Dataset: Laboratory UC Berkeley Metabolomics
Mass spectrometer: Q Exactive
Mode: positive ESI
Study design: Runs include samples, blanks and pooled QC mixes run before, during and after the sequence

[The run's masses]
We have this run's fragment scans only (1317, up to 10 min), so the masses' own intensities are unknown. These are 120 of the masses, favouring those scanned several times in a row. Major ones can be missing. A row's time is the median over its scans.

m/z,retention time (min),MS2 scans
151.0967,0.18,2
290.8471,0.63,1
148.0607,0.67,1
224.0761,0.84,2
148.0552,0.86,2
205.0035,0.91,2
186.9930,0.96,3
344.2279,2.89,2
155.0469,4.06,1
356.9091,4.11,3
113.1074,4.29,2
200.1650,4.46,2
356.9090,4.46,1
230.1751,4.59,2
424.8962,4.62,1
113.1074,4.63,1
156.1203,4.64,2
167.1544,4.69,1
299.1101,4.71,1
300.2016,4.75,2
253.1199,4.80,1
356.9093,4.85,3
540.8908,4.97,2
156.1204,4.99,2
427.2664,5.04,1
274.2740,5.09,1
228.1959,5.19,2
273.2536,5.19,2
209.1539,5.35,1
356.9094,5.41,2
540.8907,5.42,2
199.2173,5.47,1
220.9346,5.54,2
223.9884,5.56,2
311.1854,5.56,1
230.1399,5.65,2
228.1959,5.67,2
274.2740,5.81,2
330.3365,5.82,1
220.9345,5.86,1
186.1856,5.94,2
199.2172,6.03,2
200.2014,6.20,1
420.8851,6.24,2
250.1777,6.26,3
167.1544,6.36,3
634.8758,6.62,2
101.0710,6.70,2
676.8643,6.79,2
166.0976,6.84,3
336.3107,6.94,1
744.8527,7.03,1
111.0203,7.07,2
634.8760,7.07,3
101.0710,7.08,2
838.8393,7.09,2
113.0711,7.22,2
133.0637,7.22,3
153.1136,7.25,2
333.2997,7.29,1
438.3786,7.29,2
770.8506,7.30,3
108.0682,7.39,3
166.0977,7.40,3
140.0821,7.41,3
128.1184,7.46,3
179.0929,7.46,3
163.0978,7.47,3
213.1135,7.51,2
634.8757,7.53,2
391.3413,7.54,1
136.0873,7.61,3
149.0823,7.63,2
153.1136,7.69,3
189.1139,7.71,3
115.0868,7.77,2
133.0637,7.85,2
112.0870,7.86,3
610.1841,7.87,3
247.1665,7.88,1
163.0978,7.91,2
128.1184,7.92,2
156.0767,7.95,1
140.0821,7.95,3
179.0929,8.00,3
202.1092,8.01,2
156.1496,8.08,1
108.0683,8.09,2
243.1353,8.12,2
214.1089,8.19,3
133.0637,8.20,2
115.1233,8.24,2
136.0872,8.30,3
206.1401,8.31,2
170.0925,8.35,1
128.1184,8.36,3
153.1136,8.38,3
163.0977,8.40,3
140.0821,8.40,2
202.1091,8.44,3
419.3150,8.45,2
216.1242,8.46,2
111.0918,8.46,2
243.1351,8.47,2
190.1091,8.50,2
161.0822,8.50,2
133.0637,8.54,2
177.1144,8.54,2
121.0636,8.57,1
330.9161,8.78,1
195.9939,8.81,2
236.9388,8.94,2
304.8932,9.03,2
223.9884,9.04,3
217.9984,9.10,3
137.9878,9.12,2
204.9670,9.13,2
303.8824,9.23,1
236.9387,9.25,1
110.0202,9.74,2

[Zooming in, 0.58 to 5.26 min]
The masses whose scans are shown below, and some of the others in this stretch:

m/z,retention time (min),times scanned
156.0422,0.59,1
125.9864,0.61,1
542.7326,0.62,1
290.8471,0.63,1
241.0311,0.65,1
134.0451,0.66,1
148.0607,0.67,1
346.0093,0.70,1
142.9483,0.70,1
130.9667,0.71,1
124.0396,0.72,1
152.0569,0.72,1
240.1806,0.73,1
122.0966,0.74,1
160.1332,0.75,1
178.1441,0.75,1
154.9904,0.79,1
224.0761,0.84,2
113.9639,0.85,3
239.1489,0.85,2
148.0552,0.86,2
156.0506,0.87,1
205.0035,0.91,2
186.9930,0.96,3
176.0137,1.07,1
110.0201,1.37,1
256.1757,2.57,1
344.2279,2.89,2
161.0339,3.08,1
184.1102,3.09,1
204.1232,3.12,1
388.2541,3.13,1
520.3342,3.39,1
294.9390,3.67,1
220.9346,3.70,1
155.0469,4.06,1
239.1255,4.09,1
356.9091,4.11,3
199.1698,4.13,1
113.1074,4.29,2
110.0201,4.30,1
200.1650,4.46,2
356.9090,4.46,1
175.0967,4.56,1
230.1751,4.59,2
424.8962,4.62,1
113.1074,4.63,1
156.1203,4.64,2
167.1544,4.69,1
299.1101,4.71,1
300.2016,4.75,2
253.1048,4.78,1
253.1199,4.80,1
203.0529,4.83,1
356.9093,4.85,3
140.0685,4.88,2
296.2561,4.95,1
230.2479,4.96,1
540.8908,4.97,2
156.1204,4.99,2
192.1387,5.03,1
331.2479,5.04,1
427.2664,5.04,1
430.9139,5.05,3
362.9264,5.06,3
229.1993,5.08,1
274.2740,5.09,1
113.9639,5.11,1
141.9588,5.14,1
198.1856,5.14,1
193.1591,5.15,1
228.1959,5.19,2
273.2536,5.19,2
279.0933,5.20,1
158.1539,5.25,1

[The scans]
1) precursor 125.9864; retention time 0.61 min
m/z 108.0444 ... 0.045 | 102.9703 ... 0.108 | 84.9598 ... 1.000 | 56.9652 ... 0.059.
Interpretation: Likely calcium adduct ion: CaC3H4NO2+. (p = 0.65)

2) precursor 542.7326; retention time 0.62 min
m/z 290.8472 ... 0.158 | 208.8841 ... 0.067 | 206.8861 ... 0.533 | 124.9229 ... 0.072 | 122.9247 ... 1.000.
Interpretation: Reads as inorganic or metal-containing ion. This scan alone may not settle the call. (p = 0.78)

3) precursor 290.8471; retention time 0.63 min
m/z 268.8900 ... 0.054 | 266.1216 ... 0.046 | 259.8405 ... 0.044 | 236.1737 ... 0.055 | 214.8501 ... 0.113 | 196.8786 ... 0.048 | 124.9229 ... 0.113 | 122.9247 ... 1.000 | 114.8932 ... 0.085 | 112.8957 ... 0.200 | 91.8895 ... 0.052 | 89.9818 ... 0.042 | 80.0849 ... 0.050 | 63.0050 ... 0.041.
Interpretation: Reads as inorganic or metal-containing ion. (p = 0.80)

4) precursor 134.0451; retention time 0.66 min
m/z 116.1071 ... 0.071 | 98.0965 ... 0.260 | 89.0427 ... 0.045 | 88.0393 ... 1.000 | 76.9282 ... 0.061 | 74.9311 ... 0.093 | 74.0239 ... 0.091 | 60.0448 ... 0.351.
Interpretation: Neutral losses: CH2O2 to 88.0393, C2H2O3 to 60.0448. Tentatively Iminodiacetic acid, O=C(O)CNCC(=O)O (C4H7NO4, [M+H]+). (p = 0.69). Likely class: Carboxylic acids and derivatives.
Candidates for C4H7NO4 [M+H]+, with the chance of each: Iminodiacetic acid, O=C(O)CNCC(=O)O, p=0.69; Aspartic acid, NC(CC(=O)O)C(=O)O, p=0.07; other, p=0.24

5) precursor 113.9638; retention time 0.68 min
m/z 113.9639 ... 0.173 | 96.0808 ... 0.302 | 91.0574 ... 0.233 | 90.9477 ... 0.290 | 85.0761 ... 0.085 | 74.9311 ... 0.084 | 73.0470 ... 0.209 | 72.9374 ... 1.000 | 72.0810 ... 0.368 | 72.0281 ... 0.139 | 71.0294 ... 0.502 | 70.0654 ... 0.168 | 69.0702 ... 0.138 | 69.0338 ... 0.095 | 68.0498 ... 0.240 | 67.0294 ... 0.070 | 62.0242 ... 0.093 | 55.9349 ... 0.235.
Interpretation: Likely iron adduct ion: FeC2H4NO+. (p = 0.97)

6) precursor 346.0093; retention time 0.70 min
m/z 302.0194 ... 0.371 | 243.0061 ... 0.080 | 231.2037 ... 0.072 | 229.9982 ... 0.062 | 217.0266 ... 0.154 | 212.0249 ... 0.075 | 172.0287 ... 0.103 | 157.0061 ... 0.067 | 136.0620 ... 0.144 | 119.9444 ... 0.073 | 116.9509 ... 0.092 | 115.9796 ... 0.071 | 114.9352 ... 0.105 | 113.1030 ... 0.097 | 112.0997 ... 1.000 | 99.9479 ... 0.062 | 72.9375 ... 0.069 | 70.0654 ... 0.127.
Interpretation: Neutral losses: CO2 to 302.0194. Fragments with one fitting formula: 70.0654 C4H8N+.

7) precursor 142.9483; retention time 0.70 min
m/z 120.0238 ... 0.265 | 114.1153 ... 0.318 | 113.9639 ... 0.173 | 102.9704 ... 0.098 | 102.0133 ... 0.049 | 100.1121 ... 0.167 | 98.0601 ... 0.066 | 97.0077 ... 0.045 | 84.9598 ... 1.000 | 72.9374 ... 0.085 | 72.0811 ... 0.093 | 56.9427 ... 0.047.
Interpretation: Unknown.

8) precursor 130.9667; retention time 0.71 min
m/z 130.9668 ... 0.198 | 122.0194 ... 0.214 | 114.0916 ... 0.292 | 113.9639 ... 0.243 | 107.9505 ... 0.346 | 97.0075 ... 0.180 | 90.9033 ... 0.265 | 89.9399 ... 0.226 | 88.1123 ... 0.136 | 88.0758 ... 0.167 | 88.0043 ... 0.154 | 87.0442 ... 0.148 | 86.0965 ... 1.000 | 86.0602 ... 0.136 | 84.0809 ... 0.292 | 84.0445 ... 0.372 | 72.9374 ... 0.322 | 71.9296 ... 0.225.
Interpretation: Likely iron adduct ion: FeC2H5NO2+. (p = 0.97)

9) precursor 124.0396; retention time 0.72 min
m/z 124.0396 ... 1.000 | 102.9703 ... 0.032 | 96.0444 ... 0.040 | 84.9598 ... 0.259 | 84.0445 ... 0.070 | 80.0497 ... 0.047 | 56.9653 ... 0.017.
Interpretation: Neutral losses: CO to 96.0444, CO2 to 80.0497. The ion is C6H6NO2+. This scan alone may not settle the call.

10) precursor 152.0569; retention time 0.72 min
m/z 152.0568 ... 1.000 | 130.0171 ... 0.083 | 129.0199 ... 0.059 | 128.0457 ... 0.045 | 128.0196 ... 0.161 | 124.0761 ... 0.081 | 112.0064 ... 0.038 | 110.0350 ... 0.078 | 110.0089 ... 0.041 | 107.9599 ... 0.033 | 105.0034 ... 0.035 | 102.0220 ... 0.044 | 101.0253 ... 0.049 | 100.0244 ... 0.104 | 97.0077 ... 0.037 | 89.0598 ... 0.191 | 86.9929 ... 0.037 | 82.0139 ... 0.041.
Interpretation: Neutral losses: C3H6 to 110.0089. The ion is C5H6N5O+.

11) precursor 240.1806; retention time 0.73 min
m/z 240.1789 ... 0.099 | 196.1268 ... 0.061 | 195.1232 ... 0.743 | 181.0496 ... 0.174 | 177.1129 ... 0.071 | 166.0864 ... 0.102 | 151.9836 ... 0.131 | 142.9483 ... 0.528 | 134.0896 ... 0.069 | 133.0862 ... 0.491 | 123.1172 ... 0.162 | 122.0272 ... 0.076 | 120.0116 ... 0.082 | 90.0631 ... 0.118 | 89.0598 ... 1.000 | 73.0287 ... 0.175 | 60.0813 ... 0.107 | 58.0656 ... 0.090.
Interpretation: Neutral losses: C2H7N to 195.1232. Likely 3,6,9,12-Tetraoxatetradecan-1-ol, CCOCCOCCOCCOCCO (C10H22O5, [M+NH4]+). (p = 0.72). Likely class: Organooxygen compounds.
Candidates for C10H22O5 [M+NH4]+, with the chance of each: 3,6,9,12-Tetraoxatetradecan-1-ol, CCOCCOCCOCCOCCO, p=0.72; other, p=0.28

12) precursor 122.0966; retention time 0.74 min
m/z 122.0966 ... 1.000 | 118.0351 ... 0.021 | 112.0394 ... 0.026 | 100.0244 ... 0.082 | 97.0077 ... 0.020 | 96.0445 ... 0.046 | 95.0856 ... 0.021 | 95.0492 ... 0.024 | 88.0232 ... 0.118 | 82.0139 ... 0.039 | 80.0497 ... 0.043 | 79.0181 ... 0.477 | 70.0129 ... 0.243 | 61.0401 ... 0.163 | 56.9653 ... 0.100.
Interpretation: Tentative composition C8H12N+. This scan alone may not settle the call. Some main peaks are unassigned, so the spectrum may be mixed.

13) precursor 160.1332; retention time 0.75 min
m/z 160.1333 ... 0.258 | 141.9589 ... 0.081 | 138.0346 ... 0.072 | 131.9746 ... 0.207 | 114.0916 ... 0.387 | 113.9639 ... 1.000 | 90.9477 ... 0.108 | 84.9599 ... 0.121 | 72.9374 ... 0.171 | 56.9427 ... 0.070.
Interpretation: Neutral losses: C2H6O to 114.0916. Tentative composition C8H18NO2+. Some main peaks are unassigned, so the spectrum may be mixed.

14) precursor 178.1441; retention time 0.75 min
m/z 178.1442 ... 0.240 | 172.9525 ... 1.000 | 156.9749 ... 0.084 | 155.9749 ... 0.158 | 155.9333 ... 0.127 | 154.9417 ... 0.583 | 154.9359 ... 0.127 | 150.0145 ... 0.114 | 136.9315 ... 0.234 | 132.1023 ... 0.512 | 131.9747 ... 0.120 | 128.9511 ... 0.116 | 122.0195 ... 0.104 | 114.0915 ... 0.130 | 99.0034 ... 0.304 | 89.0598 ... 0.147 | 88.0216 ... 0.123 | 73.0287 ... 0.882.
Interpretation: Neutral losses: C2H6O to 132.1023. Tentative composition C8H20NO3+. Some main peaks are unassigned, so the spectrum may be mixed.

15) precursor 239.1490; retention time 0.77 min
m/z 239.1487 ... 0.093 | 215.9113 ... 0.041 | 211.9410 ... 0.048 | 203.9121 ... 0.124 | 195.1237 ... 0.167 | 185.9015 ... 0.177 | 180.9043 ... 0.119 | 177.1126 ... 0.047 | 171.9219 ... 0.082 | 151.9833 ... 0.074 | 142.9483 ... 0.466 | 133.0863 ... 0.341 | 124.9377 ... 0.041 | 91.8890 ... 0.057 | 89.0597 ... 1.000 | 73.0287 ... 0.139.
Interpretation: Likely pentaethylene glycol, OCCOCCOCCOCCOCCO (C10H22O6, [M+H]+). (p = 0.76). Likely class: Organooxygen compounds.
Candidates for C10H22O6 [M+H]+, with the chance of each: pentaethylene glycol, OCCOCCOCCOCCOCCO, p=0.76; other, p=0.24

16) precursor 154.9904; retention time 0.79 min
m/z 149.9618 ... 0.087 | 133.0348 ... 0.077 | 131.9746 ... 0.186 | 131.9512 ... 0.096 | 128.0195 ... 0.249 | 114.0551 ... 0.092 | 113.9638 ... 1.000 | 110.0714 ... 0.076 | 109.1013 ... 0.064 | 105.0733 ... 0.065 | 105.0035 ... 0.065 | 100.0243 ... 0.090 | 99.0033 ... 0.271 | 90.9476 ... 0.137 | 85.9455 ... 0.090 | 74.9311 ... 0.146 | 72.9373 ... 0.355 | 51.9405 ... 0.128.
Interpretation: Likely iron adduct ion: FeC4H7N2O+. (p = 0.92)

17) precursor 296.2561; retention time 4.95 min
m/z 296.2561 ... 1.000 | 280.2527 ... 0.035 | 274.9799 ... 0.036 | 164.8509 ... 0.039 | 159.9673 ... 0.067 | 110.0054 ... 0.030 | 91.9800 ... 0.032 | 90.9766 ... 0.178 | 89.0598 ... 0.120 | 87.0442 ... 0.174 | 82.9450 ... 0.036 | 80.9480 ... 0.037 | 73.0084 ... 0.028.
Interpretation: Tentative composition C16H35NNaO2+. This ion alone may not settle the call.

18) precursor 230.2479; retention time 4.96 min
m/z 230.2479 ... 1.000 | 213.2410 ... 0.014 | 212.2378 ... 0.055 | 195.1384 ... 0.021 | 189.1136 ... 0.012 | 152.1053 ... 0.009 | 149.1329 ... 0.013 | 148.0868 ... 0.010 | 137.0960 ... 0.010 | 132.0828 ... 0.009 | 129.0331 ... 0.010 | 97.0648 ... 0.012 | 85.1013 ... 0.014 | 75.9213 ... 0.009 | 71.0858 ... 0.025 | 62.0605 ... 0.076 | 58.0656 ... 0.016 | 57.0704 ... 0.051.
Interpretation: Neutral losses: H2O to 212.2378. C14H32NO+; most likely C14H31NO as [M+H]+. No structure assigned. (p = 0.75)

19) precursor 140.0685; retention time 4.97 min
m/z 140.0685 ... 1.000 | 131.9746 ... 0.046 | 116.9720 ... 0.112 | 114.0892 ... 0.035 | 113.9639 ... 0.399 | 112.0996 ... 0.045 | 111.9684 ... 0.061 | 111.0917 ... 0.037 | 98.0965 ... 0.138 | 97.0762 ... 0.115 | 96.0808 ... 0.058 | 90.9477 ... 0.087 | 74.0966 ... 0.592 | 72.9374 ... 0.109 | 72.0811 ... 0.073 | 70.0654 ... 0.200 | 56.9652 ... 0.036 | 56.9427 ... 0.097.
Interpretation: Fragments with one fitting formula: 72.0811 C4H10N+, 70.0654 C4H8N+.

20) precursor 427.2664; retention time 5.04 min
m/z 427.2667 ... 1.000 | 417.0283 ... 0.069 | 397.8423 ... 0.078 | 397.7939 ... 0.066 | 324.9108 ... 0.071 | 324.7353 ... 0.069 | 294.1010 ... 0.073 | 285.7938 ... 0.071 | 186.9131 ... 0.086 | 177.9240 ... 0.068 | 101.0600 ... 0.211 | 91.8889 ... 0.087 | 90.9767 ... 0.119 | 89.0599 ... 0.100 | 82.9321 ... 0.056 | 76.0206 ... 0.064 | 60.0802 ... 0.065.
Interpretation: Tentative composition C21H40NaO7+. This ion alone may not settle the call.

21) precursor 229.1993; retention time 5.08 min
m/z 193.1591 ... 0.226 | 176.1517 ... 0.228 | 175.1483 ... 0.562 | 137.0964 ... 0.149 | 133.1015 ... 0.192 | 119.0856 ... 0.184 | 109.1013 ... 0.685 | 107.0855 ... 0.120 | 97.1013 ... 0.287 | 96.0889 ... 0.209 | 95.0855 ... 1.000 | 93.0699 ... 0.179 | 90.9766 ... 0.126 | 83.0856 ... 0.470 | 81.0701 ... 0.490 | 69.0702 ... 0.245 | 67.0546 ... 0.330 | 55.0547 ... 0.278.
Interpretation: The ion is C13H26NO2+. (p = 0.98) Likely class: Fatty Acyls. What was isolated is the M+1 isotope of that ion.

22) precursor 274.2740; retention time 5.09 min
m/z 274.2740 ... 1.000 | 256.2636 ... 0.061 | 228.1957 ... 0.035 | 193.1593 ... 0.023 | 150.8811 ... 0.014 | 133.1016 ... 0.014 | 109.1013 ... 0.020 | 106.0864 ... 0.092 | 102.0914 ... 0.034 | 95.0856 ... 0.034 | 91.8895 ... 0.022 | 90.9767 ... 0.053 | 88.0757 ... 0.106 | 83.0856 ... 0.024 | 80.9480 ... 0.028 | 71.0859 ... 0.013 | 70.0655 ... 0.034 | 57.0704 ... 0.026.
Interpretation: Neutral losses: H2O to 256.2636. Assigned product ions: 256.2636 C16H34NO+, 106.0864 C4H12NO2+, 102.0914 C5H12NO+, 95.0856 C7H11+, 88.0757 C4H10NO+, 70.0655 C4H8N+. Tentatively Lauryldiethanolamine, CCCCCCCCCCCCN(CCO)CCO or a related isomer (C16H35NO2, [M+H]+). (p = 0.58)

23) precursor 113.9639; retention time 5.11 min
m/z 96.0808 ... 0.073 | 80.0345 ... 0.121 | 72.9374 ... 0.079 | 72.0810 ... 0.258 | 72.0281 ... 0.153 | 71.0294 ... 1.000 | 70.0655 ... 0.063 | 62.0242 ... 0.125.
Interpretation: No annotation.

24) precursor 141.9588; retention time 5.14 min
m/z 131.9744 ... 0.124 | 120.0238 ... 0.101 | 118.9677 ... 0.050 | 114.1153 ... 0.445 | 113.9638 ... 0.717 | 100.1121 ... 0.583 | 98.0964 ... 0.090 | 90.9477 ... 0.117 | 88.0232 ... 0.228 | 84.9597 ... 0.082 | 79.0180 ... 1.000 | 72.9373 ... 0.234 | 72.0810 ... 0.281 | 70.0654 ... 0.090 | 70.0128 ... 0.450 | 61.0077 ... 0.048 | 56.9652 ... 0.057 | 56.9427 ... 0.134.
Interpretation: Neutral losses: CO to 113.9638.

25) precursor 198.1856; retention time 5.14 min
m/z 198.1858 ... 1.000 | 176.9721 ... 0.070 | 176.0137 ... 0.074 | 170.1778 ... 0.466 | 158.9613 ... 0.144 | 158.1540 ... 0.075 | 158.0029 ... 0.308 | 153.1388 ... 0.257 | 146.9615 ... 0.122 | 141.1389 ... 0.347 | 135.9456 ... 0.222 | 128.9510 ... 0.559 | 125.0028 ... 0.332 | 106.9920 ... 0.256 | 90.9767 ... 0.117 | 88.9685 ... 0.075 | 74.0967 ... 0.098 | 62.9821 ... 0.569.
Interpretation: Tentative composition C12H24NO+. This spectrum alone may not be enough to confirm it. Some main peaks are unassigned, so the spectrum may be mixed.

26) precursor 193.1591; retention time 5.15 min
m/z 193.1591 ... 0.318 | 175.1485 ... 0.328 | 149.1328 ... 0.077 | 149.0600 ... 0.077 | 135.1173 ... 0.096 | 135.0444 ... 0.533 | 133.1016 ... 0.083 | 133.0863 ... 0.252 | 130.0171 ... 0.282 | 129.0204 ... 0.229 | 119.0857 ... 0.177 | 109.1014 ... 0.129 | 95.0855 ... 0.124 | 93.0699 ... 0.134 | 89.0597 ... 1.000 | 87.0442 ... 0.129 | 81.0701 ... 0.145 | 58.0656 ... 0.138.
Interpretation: Neutral losses: H2O to 175.1485. The ion is C13H21O+. This scan alone may not settle the call. Some main peaks are unassigned, so the spectrum may be mixed.

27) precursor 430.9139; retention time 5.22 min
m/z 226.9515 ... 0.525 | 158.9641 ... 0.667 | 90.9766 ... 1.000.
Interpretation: Reads as salt cluster ion. (p = 0.84)

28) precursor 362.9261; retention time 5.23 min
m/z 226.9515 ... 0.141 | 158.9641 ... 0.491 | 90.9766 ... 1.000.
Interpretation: Reads as salt cluster ion. (p = 0.94)

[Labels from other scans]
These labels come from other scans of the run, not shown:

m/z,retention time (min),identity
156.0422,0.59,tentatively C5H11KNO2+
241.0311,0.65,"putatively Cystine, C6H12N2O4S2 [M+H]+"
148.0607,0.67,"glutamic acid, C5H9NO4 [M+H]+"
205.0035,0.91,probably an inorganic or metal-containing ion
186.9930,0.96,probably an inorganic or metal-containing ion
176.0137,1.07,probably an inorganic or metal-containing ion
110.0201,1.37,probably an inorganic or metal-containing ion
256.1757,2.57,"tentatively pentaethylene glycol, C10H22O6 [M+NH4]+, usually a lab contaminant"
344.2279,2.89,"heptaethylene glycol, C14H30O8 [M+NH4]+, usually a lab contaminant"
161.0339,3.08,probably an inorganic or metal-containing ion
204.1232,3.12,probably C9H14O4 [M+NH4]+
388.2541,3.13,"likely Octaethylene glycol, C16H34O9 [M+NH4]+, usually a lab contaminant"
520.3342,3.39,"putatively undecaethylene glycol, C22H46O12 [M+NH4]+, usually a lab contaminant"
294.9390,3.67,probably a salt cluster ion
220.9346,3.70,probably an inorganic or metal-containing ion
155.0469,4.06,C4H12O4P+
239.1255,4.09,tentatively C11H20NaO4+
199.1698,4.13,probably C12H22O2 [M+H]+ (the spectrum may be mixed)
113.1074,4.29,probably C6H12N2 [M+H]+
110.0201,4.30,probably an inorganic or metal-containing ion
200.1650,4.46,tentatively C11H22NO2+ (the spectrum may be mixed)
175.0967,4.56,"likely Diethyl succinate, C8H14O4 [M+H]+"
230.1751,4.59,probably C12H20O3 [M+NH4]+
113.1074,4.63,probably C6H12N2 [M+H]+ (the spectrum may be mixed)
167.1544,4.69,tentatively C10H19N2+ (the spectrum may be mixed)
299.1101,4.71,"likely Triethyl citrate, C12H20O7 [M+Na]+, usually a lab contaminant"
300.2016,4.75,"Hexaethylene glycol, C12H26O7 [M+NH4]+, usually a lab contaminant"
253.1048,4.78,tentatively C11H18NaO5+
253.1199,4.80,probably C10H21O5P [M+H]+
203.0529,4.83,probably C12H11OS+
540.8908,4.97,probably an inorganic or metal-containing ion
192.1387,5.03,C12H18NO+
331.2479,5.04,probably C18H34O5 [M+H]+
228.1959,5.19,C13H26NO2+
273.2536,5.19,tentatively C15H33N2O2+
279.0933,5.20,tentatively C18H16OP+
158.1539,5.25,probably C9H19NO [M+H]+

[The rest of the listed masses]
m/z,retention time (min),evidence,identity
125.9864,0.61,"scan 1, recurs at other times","probably a calcium adduct ion (perhaps background, or a peak's tail)"
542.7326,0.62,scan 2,probably an inorganic or metal-containing ion
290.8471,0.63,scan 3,probably an inorganic or metal-containing ion
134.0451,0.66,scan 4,"tentatively Iminodiacetic acid, C4H7NO4 [M+H]+"
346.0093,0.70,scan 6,not assigned
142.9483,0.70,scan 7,not assigned
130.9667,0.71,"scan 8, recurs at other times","probably an iron adduct ion (perhaps background, or a peak's tail)"
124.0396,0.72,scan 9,probably C6H6NO2+
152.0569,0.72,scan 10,probably C5H6N5O+
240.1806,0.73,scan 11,"likely 3,6,9,12-Tetraoxatetradecan-1-ol, C10H22O5 [M+NH4]+, usually a lab contaminant"
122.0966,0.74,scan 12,tentatively C8H12N+ (the spectrum may be mixed)
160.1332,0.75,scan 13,tentatively C8H18NO2+ (the spectrum may be mixed)
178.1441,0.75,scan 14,tentatively C8H20NO3+ (the spectrum may be mixed)
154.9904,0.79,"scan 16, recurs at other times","probably an iron adduct ion (perhaps background, or a peak's tail)"
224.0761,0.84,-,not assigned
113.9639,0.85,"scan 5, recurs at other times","probably an iron adduct ion (perhaps background, or a peak's tail)"
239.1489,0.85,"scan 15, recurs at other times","likely pentaethylene glycol, C10H22O6 [M+H]+, usually a lab contaminant (perhaps background, or a peak's tail)"
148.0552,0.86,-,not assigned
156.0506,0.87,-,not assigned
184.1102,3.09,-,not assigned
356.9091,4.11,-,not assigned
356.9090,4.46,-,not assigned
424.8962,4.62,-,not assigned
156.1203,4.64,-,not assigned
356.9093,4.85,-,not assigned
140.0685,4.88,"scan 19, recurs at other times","not assigned (perhaps background, or a peak's tail)"
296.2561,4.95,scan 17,tentatively C16H35NNaO2+
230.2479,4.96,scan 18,probably C14H31NO [M+H]+
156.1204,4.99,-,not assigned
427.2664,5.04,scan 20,tentatively C21H40NaO7+
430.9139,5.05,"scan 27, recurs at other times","probably a salt cluster ion (perhaps background, or a peak's tail)"
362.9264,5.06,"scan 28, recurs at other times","probably a salt cluster ion (perhaps background, or a peak's tail)"
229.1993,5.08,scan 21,perhaps an isotope peak of C13H26NO2+
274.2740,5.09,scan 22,"tentatively Lauryldiethanolamine or an isomer, C16H35NO2 [M+H]+, usually a lab contaminant"
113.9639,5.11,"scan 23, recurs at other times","not assigned (perhaps background, or a peak's tail)"
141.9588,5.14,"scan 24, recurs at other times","not assigned (perhaps background, or a peak's tail)"
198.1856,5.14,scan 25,tentatively C12H24NO+ (the spectrum may be mixed)
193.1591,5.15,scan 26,probably C13H21O+ (the spectrum may be mixed)